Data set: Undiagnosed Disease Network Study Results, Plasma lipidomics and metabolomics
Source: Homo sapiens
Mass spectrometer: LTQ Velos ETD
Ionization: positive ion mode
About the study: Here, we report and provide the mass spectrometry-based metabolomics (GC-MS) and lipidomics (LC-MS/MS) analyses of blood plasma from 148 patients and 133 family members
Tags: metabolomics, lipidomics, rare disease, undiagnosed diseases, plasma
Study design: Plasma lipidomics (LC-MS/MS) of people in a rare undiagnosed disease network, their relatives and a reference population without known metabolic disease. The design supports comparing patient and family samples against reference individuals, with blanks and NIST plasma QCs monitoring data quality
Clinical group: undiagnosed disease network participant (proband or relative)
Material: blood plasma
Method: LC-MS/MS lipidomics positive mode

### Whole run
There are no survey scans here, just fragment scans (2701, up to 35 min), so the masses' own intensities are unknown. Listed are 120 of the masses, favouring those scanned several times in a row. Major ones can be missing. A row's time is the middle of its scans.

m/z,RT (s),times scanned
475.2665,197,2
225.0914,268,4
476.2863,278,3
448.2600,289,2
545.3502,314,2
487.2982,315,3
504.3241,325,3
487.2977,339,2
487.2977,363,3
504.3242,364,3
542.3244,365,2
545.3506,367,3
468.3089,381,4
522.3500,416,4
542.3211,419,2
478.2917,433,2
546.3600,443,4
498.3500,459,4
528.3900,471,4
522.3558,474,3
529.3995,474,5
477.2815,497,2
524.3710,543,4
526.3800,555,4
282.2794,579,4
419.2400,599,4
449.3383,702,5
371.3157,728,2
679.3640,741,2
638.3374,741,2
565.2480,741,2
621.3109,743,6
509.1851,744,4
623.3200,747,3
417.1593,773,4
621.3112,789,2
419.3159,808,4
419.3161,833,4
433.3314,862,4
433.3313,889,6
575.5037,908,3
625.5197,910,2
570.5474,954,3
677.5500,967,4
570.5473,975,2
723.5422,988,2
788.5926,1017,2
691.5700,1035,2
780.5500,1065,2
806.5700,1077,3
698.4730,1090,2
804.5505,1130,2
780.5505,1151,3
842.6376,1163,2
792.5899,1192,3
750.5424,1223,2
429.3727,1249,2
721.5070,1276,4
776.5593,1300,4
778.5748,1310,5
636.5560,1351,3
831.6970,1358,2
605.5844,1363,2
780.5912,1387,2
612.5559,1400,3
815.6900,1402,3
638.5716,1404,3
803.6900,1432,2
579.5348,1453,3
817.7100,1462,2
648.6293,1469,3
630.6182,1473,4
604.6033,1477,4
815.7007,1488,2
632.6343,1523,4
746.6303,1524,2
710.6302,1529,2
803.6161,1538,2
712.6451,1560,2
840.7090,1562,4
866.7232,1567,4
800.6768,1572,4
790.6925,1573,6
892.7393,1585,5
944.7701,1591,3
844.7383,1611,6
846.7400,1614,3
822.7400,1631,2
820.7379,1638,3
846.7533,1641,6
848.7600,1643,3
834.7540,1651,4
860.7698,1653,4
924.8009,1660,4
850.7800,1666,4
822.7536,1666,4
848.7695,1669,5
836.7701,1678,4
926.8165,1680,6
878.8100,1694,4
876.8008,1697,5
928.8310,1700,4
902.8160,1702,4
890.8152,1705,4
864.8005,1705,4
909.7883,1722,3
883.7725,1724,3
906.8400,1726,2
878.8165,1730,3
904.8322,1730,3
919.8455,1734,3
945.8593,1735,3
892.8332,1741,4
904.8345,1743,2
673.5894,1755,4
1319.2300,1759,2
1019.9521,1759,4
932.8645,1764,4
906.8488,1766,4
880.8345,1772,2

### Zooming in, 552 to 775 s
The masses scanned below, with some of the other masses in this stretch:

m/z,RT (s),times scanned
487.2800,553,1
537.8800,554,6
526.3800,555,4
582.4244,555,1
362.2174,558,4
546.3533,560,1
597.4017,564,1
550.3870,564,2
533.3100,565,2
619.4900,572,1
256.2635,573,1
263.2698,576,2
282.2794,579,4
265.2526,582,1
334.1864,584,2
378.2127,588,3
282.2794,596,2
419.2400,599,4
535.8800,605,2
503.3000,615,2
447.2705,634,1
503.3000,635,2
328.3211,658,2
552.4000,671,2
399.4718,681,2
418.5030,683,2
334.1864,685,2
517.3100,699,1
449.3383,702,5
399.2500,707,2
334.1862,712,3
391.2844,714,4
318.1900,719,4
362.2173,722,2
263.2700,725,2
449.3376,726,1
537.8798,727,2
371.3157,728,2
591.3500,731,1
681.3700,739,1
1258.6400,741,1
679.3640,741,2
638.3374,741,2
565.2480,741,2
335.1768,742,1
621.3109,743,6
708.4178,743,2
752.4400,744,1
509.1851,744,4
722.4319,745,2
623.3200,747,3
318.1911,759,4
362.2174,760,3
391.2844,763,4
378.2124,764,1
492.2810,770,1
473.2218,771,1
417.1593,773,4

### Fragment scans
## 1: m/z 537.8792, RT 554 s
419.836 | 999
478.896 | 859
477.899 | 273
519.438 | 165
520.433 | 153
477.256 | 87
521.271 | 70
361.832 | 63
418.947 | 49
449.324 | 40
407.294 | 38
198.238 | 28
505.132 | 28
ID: Reads as inorganic or metal-containing ion.

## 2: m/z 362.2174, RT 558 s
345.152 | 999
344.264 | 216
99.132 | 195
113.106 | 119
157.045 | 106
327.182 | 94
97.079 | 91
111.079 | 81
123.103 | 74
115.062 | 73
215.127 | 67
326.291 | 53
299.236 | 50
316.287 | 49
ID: Composition C17H32NO7+; not identified further. This scan alone may not settle the call.

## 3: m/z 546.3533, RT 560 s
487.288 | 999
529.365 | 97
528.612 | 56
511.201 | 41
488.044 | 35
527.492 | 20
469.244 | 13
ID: Best ion formula, uncertain: C26H54NNaO7P+. Some main peaks are unassigned, so the spectrum may be mixed.

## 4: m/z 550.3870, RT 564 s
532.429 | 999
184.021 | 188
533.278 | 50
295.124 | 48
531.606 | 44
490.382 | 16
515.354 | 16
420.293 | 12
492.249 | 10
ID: Composition C28H57NO7P+; not identified further. This scan alone may not settle the call. Some main peaks are unassigned, so the spectrum may be mixed.

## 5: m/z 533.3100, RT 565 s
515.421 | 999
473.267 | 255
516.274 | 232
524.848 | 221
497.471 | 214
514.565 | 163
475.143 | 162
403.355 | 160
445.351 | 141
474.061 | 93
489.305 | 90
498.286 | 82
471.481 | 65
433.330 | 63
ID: Best ion formula, uncertain: C28H46NaO8+. This scan alone may not settle the call.

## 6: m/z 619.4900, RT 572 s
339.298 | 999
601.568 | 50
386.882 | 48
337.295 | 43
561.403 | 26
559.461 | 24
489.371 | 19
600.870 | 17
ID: Best ion formula, uncertain: C36H68NaO6+. This scan alone may not settle the call.

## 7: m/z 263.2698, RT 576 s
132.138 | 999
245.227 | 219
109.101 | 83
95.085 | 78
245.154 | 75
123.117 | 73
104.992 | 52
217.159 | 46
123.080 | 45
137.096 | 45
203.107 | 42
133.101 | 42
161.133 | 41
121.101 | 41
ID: Best ion formula, uncertain: C14H35N2O2+. This scan alone may not settle the call.
Assigned peaks: 132.138: C7H18NO+; 123.117: C9H15+; 121.101: C9H13+; 109.101: C8H13+; 95.085: C7H11+

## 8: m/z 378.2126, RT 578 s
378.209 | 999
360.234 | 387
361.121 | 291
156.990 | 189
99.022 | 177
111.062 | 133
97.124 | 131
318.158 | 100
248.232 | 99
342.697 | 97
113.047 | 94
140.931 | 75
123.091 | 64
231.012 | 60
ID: By mass alone: 123.091 C7H11N2+. No formula scored well. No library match.

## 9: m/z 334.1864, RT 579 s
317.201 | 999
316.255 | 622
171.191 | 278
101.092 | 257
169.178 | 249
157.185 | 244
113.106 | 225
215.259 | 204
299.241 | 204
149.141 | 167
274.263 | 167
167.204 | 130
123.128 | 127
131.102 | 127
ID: Best ion formula, uncertain: C15H28NO7+. This scan alone may not settle the call.

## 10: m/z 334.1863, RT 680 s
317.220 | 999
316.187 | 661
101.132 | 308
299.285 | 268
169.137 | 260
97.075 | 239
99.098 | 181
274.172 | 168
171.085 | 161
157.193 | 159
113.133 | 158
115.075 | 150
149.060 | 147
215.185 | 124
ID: By mass alone: 115.075 C6H11O2+, 113.133 C8H17+. No formula scored well. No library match.

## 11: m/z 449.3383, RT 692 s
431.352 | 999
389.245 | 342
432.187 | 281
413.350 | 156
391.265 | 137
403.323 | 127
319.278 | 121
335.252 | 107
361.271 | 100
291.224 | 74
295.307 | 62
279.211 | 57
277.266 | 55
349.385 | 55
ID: Best ion formula, uncertain: C26H45N2O4+. This scan alone may not settle the call.

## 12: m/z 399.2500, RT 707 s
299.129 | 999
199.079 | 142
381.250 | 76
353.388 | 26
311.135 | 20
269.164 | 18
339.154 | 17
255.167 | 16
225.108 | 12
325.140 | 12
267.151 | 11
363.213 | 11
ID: Composition C18H40O7P+; not identified further. This scan alone may not settle the call. Some main peaks are unassigned, so the spectrum may be mixed.

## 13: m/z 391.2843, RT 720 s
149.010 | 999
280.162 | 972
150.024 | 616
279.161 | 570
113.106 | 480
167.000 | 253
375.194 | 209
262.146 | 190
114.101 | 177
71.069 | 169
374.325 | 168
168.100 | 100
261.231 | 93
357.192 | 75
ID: Best ion formula, uncertain: C24H39O4+. Some main peaks are unassigned, so the spectrum may be mixed.

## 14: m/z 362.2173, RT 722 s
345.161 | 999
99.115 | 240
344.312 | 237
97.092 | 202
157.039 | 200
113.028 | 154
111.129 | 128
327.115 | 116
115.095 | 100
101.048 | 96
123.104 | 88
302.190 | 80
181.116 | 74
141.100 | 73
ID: Composition C17H32NO7+; not identified further. This scan alone may not settle the call.

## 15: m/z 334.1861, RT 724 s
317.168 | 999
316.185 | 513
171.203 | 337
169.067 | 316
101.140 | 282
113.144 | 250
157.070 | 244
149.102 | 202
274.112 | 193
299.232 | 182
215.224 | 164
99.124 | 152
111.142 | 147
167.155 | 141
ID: Composition C15H28NO7+; not identified further. This scan alone may not settle the call. Some main peaks are unassigned, so the spectrum may be mixed.

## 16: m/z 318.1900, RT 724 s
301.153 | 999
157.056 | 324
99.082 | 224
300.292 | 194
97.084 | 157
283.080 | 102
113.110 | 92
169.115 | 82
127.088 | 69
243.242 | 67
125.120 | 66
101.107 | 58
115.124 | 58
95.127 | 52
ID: Composition C15H28NO6+; not identified further. This scan alone may not settle the call.

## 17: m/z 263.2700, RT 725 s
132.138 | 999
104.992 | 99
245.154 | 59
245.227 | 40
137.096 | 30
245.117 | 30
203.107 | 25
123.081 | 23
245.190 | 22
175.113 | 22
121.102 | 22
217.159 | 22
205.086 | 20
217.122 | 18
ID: Best ion formula, uncertain: C14H35N2O2+.
Assigned peaks: 132.138: C7H18NO+

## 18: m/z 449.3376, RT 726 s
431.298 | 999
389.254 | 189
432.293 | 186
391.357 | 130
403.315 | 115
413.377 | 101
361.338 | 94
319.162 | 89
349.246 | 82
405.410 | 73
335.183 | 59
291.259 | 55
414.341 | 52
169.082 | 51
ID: Best ion formula, uncertain: C26H45N2O4+. This scan alone may not settle the call.

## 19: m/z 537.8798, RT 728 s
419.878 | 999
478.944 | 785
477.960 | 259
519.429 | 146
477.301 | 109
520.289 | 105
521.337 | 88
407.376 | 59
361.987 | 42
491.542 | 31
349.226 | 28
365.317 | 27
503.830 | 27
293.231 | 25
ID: Reads as inorganic or metal-containing ion.

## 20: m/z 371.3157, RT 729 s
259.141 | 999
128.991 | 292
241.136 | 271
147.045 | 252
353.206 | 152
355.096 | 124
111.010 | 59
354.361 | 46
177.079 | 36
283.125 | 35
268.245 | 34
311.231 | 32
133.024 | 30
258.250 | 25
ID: Composition C22H43O4+; not identified further. This scan alone may not settle the call. Some main peaks are unassigned, so the spectrum may be mixed.

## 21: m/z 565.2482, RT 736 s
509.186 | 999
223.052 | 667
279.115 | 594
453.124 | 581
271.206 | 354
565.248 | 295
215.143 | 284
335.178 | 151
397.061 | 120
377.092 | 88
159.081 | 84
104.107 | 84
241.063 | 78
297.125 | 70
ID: Best ion formula, uncertain: C29H43O7P2+.
Assigned peaks: 565.248: C29H43O7P2+ (precursor); 509.186: C25H35O7P2+; 453.124: C21H27O7P2+; 397.061: C17H19O7P2+; 377.092: C15H23O7P2+; 335.178: C19H28O3P+; 297.125: C15H22O4P+; 279.115: C15H20O3P+; 271.206: C19H27O+; 241.063: C11H14O4P+; 223.052: C11H12O3P+; 215.143: C15H19O+; 159.081: C11H11O+

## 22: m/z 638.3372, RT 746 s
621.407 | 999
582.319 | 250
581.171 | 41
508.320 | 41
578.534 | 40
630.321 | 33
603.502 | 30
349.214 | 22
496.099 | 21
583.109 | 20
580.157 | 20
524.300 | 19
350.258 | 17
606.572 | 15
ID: Best ion formula, uncertain: C33H54NO7P2+. Another ion of the same compound would help confirm this. Some main peaks are unassigned, so the spectrum may be mixed.

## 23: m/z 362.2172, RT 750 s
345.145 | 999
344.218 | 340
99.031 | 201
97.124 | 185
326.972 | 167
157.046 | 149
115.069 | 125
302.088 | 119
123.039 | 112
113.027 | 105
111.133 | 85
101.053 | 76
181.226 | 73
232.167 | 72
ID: Composition C17H32NO7+; not identified further. This scan alone may not settle the call.

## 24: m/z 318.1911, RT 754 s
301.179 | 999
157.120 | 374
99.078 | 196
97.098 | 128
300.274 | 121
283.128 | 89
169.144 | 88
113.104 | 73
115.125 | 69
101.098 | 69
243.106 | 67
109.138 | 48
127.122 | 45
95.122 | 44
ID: Composition C15H28NO6+; not identified further. This scan alone may not settle the call. Some main peaks are unassigned, so the spectrum may be mixed.

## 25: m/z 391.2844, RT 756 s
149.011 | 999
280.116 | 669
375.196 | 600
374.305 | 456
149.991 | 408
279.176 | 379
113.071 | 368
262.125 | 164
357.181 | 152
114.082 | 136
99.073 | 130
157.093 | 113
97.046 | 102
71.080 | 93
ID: Best ion formula, uncertain: C24H39O4+. This scan alone may not settle the call. Some main peaks are unassigned, so the spectrum may be mixed.

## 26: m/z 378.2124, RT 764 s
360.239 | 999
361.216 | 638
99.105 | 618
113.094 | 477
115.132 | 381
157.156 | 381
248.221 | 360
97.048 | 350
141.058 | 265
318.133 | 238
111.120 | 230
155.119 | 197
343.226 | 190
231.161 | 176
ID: Best ion formula, uncertain: C17H32NO8+. This scan alone may not settle the call.

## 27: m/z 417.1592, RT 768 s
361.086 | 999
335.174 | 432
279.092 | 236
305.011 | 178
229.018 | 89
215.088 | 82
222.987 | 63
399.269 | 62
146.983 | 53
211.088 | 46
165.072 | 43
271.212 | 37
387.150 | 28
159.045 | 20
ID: Best ion formula, uncertain: C19H31O6P2+. This scan alone may not settle the call.

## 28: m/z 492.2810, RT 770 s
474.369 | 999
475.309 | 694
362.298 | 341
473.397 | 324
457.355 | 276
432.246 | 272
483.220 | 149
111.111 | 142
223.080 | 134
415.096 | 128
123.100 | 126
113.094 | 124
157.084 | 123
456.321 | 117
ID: No formula scored well. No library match.

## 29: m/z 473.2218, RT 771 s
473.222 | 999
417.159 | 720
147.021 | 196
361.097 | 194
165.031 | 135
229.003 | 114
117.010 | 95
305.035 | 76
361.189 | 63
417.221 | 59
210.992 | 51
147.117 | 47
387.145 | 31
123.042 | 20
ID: Mass differences fit C4H8 to 417.159. By mass alone: 147.117 C11H15+. No formula scored well. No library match.

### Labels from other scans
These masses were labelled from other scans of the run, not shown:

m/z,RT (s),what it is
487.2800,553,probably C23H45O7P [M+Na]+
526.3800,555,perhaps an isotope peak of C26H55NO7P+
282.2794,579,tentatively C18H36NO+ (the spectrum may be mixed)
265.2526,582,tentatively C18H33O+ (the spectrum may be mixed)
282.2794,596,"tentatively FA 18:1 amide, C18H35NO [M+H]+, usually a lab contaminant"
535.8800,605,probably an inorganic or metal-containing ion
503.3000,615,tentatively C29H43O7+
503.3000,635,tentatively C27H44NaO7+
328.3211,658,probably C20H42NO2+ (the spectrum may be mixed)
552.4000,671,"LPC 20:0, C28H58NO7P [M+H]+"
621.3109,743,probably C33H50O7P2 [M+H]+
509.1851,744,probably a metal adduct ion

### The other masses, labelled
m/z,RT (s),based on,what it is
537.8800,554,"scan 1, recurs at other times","probably an inorganic or metal-containing ion (perhaps background, or a peak's tail)"
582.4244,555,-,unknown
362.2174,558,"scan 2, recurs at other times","probably C17H32NO7+ (perhaps background, or a peak's tail)"
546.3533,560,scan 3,tentatively C26H54NNaO7P+ (the spectrum may be mixed)
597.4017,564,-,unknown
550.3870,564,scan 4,probably C28H57NO7P+ (the spectrum may be mixed)
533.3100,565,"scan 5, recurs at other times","tentatively C28H46NaO8+ (perhaps background, or a peak's tail)"
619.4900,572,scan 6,tentatively C36H68NaO6+
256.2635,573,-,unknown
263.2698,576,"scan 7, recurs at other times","tentatively C14H35N2O2+ (perhaps background, or a peak's tail)"
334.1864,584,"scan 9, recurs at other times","tentatively C15H28NO7+ (perhaps background, or a peak's tail)"
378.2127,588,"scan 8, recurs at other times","unknown (perhaps background, or a peak's tail)"
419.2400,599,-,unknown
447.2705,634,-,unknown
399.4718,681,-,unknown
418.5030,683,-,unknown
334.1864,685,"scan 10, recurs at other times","unknown (perhaps background, or a peak's tail)"
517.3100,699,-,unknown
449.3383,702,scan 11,tentatively C26H45N2O4+
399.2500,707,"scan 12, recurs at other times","probably C18H40O7P+ (the spectrum may be mixed) (perhaps background, or a peak's tail)"
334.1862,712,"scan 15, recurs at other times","probably C15H28NO7+ (the spectrum may be mixed) (perhaps background, or a peak's tail)"
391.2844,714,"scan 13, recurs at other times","tentatively C24H39O4+ (the spectrum may be mixed) (perhaps background, or a peak's tail)"
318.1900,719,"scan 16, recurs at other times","probably C15H28NO6+ (perhaps background, or a peak's tail)"
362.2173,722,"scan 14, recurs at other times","probably C17H32NO7+ (perhaps background, or a peak's tail)"
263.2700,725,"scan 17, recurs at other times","tentatively C14H35N2O2+ (perhaps background, or a peak's tail)"
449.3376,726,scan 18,tentatively C26H45N2O4+
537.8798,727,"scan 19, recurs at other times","probably an inorganic or metal-containing ion (perhaps background, or a peak's tail)"
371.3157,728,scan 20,probably C22H43O4+ (the spectrum may be mixed)
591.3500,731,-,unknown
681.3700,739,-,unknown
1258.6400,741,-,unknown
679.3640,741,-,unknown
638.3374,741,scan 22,tentatively C33H54NO7P2+ (the spectrum may be mixed)
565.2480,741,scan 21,tentatively C29H43O7P2+
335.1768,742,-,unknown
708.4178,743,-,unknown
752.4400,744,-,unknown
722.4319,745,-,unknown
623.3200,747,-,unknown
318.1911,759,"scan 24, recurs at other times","probably C15H28NO6+ (the spectrum may be mixed) (perhaps background, or a peak's tail)"
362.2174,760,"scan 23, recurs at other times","probably C17H32NO7+ (perhaps background, or a peak's tail)"
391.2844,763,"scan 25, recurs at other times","tentatively C24H39O4+ (the spectrum may be mixed) (perhaps background, or a peak's tail)"
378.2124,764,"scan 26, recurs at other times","tentatively C17H32NO8+ (perhaps background, or a peak's tail)"
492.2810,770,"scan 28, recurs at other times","unknown (perhaps background, or a peak's tail)"
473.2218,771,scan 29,unknown
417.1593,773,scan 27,tentatively C19H31O6P2+